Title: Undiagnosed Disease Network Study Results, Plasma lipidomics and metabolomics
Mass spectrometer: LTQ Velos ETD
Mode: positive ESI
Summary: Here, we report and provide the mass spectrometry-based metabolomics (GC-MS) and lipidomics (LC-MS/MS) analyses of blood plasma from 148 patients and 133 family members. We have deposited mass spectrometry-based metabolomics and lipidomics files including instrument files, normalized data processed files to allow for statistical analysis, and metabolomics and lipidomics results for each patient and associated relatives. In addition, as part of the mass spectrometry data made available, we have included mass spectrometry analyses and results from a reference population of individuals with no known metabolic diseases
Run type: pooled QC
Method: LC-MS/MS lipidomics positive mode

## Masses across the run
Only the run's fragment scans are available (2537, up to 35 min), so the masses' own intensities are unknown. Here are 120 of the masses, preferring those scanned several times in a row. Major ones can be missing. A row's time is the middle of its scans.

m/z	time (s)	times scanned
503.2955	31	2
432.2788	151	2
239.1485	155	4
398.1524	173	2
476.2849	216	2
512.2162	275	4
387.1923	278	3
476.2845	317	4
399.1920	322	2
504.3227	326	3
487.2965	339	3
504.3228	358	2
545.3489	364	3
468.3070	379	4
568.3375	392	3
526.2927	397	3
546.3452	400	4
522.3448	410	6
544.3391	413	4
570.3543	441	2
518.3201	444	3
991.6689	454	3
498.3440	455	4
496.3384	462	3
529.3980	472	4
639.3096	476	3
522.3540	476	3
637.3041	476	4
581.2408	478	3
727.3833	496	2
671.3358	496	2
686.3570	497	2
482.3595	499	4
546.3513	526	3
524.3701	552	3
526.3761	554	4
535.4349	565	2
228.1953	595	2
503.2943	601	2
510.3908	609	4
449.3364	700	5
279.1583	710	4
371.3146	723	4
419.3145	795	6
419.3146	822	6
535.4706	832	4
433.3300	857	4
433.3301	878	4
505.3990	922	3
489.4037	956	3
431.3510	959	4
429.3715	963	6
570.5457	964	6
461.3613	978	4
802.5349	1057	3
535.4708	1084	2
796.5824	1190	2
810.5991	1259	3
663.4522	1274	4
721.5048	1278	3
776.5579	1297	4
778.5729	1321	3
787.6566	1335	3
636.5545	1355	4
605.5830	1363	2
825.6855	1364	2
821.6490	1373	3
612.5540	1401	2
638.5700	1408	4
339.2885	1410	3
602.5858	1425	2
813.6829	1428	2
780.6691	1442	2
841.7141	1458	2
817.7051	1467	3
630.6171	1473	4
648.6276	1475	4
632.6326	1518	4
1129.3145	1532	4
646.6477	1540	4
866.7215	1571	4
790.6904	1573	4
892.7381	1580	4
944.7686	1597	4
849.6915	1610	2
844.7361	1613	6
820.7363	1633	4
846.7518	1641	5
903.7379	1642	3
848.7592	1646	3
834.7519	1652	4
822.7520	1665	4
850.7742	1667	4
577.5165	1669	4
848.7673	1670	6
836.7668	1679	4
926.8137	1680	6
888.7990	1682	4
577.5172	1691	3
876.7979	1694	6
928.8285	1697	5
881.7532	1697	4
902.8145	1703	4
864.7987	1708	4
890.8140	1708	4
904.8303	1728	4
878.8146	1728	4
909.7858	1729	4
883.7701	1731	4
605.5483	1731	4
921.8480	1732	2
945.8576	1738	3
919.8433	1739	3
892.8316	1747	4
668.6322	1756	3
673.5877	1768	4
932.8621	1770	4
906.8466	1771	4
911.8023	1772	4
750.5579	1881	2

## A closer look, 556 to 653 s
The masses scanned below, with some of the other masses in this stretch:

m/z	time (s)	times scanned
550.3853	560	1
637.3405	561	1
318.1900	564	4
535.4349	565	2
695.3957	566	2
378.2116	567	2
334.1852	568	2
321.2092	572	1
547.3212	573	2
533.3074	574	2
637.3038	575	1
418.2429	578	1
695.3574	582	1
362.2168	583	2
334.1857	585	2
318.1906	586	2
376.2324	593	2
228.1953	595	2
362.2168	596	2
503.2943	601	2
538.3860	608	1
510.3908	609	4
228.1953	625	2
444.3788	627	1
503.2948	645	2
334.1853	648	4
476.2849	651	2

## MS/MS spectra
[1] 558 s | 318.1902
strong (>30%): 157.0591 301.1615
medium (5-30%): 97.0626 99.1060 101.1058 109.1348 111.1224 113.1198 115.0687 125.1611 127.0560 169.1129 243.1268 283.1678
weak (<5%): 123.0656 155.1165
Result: Tentative composition C15H28NO6+. A better scan would help confirm this.

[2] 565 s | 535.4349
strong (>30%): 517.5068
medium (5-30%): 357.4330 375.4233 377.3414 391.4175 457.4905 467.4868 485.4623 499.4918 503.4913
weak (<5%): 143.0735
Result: Tentative composition C33H59O5+. A better scan would help confirm this. Some main peaks are unassigned, so the spectrum may be mixed.

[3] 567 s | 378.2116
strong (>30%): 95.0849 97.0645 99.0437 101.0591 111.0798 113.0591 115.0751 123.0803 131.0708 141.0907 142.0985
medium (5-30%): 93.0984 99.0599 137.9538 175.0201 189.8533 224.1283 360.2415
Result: Tentative composition C17H32NO8+. This spectrum alone may not be enough to confirm it.
Peak formulas, by exact mass:
141.0907 C8H13O2+
131.0708 C6H11O3+
123.0803 C8H11O+
115.0751 C6H11O2+
113.0591 C6H9O2+
111.0798 C7H11O+
101.0591 C5H9O2+
99.0437 C5H7O2+
97.0645 C6H9O+
95.0849 C7H11+

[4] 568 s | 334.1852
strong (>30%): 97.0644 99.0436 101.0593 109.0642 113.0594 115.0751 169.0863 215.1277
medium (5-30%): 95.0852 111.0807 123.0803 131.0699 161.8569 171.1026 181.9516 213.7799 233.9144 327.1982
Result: Tentative composition C15H28NO7+. This spectrum alone may not be enough to confirm it.
Peak formulas, by exact mass:
215.1277 C11H19O4+
169.0863 C9H13O3+
131.0699 C6H11O3+
123.0803 C8H11O+
115.0751 C6H11O2+
113.0594 C6H9O2+
111.0807 C7H11O+
109.0642 C7H9O+
101.0593 C5H9O2+
99.0436 C5H7O2+
97.0644 C6H9O+
95.0852 C7H11+

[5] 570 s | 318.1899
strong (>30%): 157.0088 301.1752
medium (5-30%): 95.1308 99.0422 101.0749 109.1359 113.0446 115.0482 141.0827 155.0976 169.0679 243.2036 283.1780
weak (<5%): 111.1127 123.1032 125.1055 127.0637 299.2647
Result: Ion formula C15H28NO6+; adduct and structure open. A better scan would help confirm this. Some main peaks are unassigned, so the spectrum may be mixed.

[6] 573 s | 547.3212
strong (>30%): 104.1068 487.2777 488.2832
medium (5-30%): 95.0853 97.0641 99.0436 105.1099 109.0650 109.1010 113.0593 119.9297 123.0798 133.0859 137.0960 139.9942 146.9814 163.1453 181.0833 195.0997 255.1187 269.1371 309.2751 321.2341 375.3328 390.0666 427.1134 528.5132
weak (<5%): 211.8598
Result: By mass alone: 137.0960 C9H13O+, 133.0859 C6H13O3+, 109.1010 C8H13+, 109.0650 C7H9O+, 104.1068 C5H14NO+, 95.0853 C7H11+. Often a marker: 133.0859 (polyethylene glycol unit), 104.1068 (choline); isomers are possible. No confident formula. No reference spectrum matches.

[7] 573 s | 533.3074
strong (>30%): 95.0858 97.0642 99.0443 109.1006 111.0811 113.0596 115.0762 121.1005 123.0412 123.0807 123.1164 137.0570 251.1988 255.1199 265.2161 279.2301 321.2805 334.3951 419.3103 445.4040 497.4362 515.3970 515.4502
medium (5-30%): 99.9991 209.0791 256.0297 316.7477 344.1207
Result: Tentative composition C28H46NaO8+. A better scan would help confirm this.
Peak formulas, by exact mass:
265.2161 C17H29O2+
255.1199 C11H20NaO5+
251.1988 C14H28NaO2+
137.0570 C6H10NaO2+
123.1164 C9H15+
123.0807 C8H11O+
123.0412 C5H8NaO2+
121.1005 C9H13+
113.0596 C6H9O2+
111.0811 C7H11O+
109.1006 C8H13+
99.0443 C5H7O2+
97.0642 C6H9O+
95.0858 C7H11+

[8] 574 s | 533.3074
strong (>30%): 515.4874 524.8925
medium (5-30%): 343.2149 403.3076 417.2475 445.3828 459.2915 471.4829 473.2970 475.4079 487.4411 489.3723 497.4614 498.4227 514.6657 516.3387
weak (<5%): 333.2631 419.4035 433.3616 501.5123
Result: Tentative composition C30H45O8+. A better scan would help confirm this. Some main peaks are unassigned, so the spectrum may be mixed.

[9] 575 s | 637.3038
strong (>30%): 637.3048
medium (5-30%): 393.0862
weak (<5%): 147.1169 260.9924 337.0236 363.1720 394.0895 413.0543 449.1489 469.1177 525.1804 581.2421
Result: Neutral losses: C4H8 to 581.2421. By mass alone: 147.1169 C11H15+. No confident formula. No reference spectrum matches.

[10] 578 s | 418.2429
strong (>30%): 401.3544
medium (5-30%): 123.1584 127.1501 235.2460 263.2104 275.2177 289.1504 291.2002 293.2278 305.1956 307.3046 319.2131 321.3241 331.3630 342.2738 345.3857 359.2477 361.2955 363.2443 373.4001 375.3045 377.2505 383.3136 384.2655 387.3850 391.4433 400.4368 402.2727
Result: Tentative composition C20H36NO8+. A better scan would help confirm this. Some main peaks are unassigned, so the spectrum may be mixed.

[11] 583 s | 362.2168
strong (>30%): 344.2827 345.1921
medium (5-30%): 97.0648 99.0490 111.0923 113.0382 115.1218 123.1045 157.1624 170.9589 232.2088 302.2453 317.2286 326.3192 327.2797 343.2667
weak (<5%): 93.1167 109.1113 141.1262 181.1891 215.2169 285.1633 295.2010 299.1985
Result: Ion formula C17H32NO7+; adduct and structure open. A better scan would help confirm this.

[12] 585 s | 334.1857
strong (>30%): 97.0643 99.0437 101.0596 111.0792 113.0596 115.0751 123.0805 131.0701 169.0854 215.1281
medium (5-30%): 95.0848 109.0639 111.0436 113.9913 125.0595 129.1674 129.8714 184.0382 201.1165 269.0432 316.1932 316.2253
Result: Likely formula C15H24O7 ([M+NH4]+, ion C15H28NO7+). A better scan would help confirm this.
Peak formulas, by exact mass:
215.1281 C11H19O4+
169.0854 C9H13O3+
131.0701 C6H11O3+
125.0595 C7H9O2+
123.0805 C8H11O+
115.0751 C6H11O2+
113.0596 C6H9O2+
111.0436 C6H7O2+
109.0639 C7H9O+
101.0596 C5H9O2+
99.0437 C5H7O2+
97.0643 C6H9O+
95.0848 C7H11+

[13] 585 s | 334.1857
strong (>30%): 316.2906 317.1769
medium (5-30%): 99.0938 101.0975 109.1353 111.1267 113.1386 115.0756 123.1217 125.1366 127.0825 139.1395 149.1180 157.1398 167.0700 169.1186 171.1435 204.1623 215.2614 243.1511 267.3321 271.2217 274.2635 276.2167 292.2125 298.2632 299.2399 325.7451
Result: Ion formula C15H28NO7+; adduct and structure open. A better scan would help confirm this. Some main peaks are unassigned, so the spectrum may be mixed.

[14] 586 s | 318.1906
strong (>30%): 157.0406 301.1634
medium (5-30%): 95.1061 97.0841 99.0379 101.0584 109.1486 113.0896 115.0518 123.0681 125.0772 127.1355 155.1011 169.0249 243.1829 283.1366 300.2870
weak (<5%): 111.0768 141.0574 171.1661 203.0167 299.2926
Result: Tentative composition C15H28NO6+. A better scan would help confirm this. Some main peaks are unassigned, so the spectrum may be mixed.

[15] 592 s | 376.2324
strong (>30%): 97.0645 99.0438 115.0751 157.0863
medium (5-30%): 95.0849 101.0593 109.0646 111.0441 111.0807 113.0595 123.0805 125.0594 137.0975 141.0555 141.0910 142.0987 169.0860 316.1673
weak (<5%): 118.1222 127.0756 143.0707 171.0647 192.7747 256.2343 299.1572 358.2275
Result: Candidate ion formulas, none certain: C18H34NO7+ 0.74. Assuming C18H34NO7+: peaks explained: 171.0647 C8H11O4+, 169.0860 C9H13O3+, 157.0863 C8H13O3+, 143.0707 C7H11O3+, 141.0910 C8H13O2+, 127.0756 C7H11O2+, 125.0594 C7H9O2+, 123.0805 C8H11O+, 115.0751 C6H11O2+, 113.0595 C6H9O2+, 111.0807 C7H11O+, 111.0441 C6H7O2+, 109.0646 C7H9O+, 101.0593 C5H9O2+, 99.0438 C5H7O2+, 97.0645 C6H9O+, 95.0849 C7H11+. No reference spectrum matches.

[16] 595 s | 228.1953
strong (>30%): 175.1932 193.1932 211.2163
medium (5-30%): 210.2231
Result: Tentative composition C13H26NO2+. Some main peaks are unassigned, so the spectrum may be mixed.

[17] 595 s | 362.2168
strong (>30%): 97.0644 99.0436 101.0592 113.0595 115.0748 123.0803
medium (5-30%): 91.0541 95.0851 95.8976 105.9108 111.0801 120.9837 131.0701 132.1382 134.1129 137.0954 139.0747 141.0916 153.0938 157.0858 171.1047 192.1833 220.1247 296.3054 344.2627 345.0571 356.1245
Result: Likely formula C17H28O7 ([M+NH4]+, ion C17H32NO7+).
Peak formulas, by exact mass:
157.0858 C8H13O3+
141.0916 C8H13O2+
139.0747 C8H11O2+
137.0954 C9H13O+
131.0701 C6H11O3+
123.0803 C8H11O+
115.0748 C6H11O2+
113.0595 C6H9O2+
111.0801 C7H11O+
101.0592 C5H9O2+
99.0436 C5H7O2+
97.0644 C6H9O+
95.0851 C7H11+
91.0541 C7H7+

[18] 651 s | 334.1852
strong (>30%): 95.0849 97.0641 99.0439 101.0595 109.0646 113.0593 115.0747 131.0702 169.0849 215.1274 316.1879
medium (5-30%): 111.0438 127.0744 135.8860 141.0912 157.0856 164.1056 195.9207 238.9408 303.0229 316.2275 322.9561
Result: Tentative composition C15H28NO7+. This spectrum alone may not be enough to confirm it.
Peak formulas, by exact mass:
215.1274 C11H19O4+
169.0849 C9H13O3+
157.0856 C8H13O3+
141.0912 C8H13O2+
131.0702 C6H11O3+
127.0744 C7H11O2+
115.0747 C6H11O2+
113.0593 C6H9O2+
111.0438 C6H7O2+
109.0646 C7H9O+
101.0595 C5H9O2+
99.0439 C5H7O2+
97.0641 C6H9O+
95.0849 C7H11+

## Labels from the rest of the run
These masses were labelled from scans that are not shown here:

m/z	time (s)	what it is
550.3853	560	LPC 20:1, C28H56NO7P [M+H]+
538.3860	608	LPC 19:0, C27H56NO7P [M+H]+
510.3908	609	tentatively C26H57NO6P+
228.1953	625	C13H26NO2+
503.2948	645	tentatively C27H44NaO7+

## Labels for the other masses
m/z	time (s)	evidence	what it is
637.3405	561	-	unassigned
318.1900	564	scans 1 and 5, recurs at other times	tentatively C15H28NO6+ (perhaps background, or a peak's tail)
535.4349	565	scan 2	tentatively C33H59O5+ (the spectrum may be mixed)
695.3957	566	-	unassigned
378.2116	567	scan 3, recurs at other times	tentatively C17H32NO8+ (perhaps background, or a peak's tail)
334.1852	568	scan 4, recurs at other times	tentatively C15H28NO7+ (perhaps background, or a peak's tail)
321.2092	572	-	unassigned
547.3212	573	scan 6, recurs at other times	unassigned (perhaps background, or a peak's tail)
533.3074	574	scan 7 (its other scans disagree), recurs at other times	tentatively C28H46NaO8+ (perhaps background, or a peak's tail)
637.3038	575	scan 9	unassigned
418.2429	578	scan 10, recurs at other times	tentatively C20H36NO8+ (the spectrum may be mixed) (perhaps background, or a peak's tail)
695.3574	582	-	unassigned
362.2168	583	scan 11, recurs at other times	probably C17H32NO7+ (perhaps background, or a peak's tail)
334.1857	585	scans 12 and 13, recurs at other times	probably C15H24O7 [M+NH4]+ (perhaps background, or a peak's tail)
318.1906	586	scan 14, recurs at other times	tentatively C15H28NO6+ (the spectrum may be mixed) (perhaps background, or a peak's tail)
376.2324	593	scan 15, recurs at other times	unassigned (perhaps background, or a peak's tail)
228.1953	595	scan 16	tentatively C13H26NO2+ (the spectrum may be mixed)
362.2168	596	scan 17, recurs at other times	probably C17H28O7 [M+NH4]+ (perhaps background, or a peak's tail)
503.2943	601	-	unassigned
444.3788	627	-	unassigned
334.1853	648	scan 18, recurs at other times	tentatively C15H28NO7+ (perhaps background, or a peak's tail)
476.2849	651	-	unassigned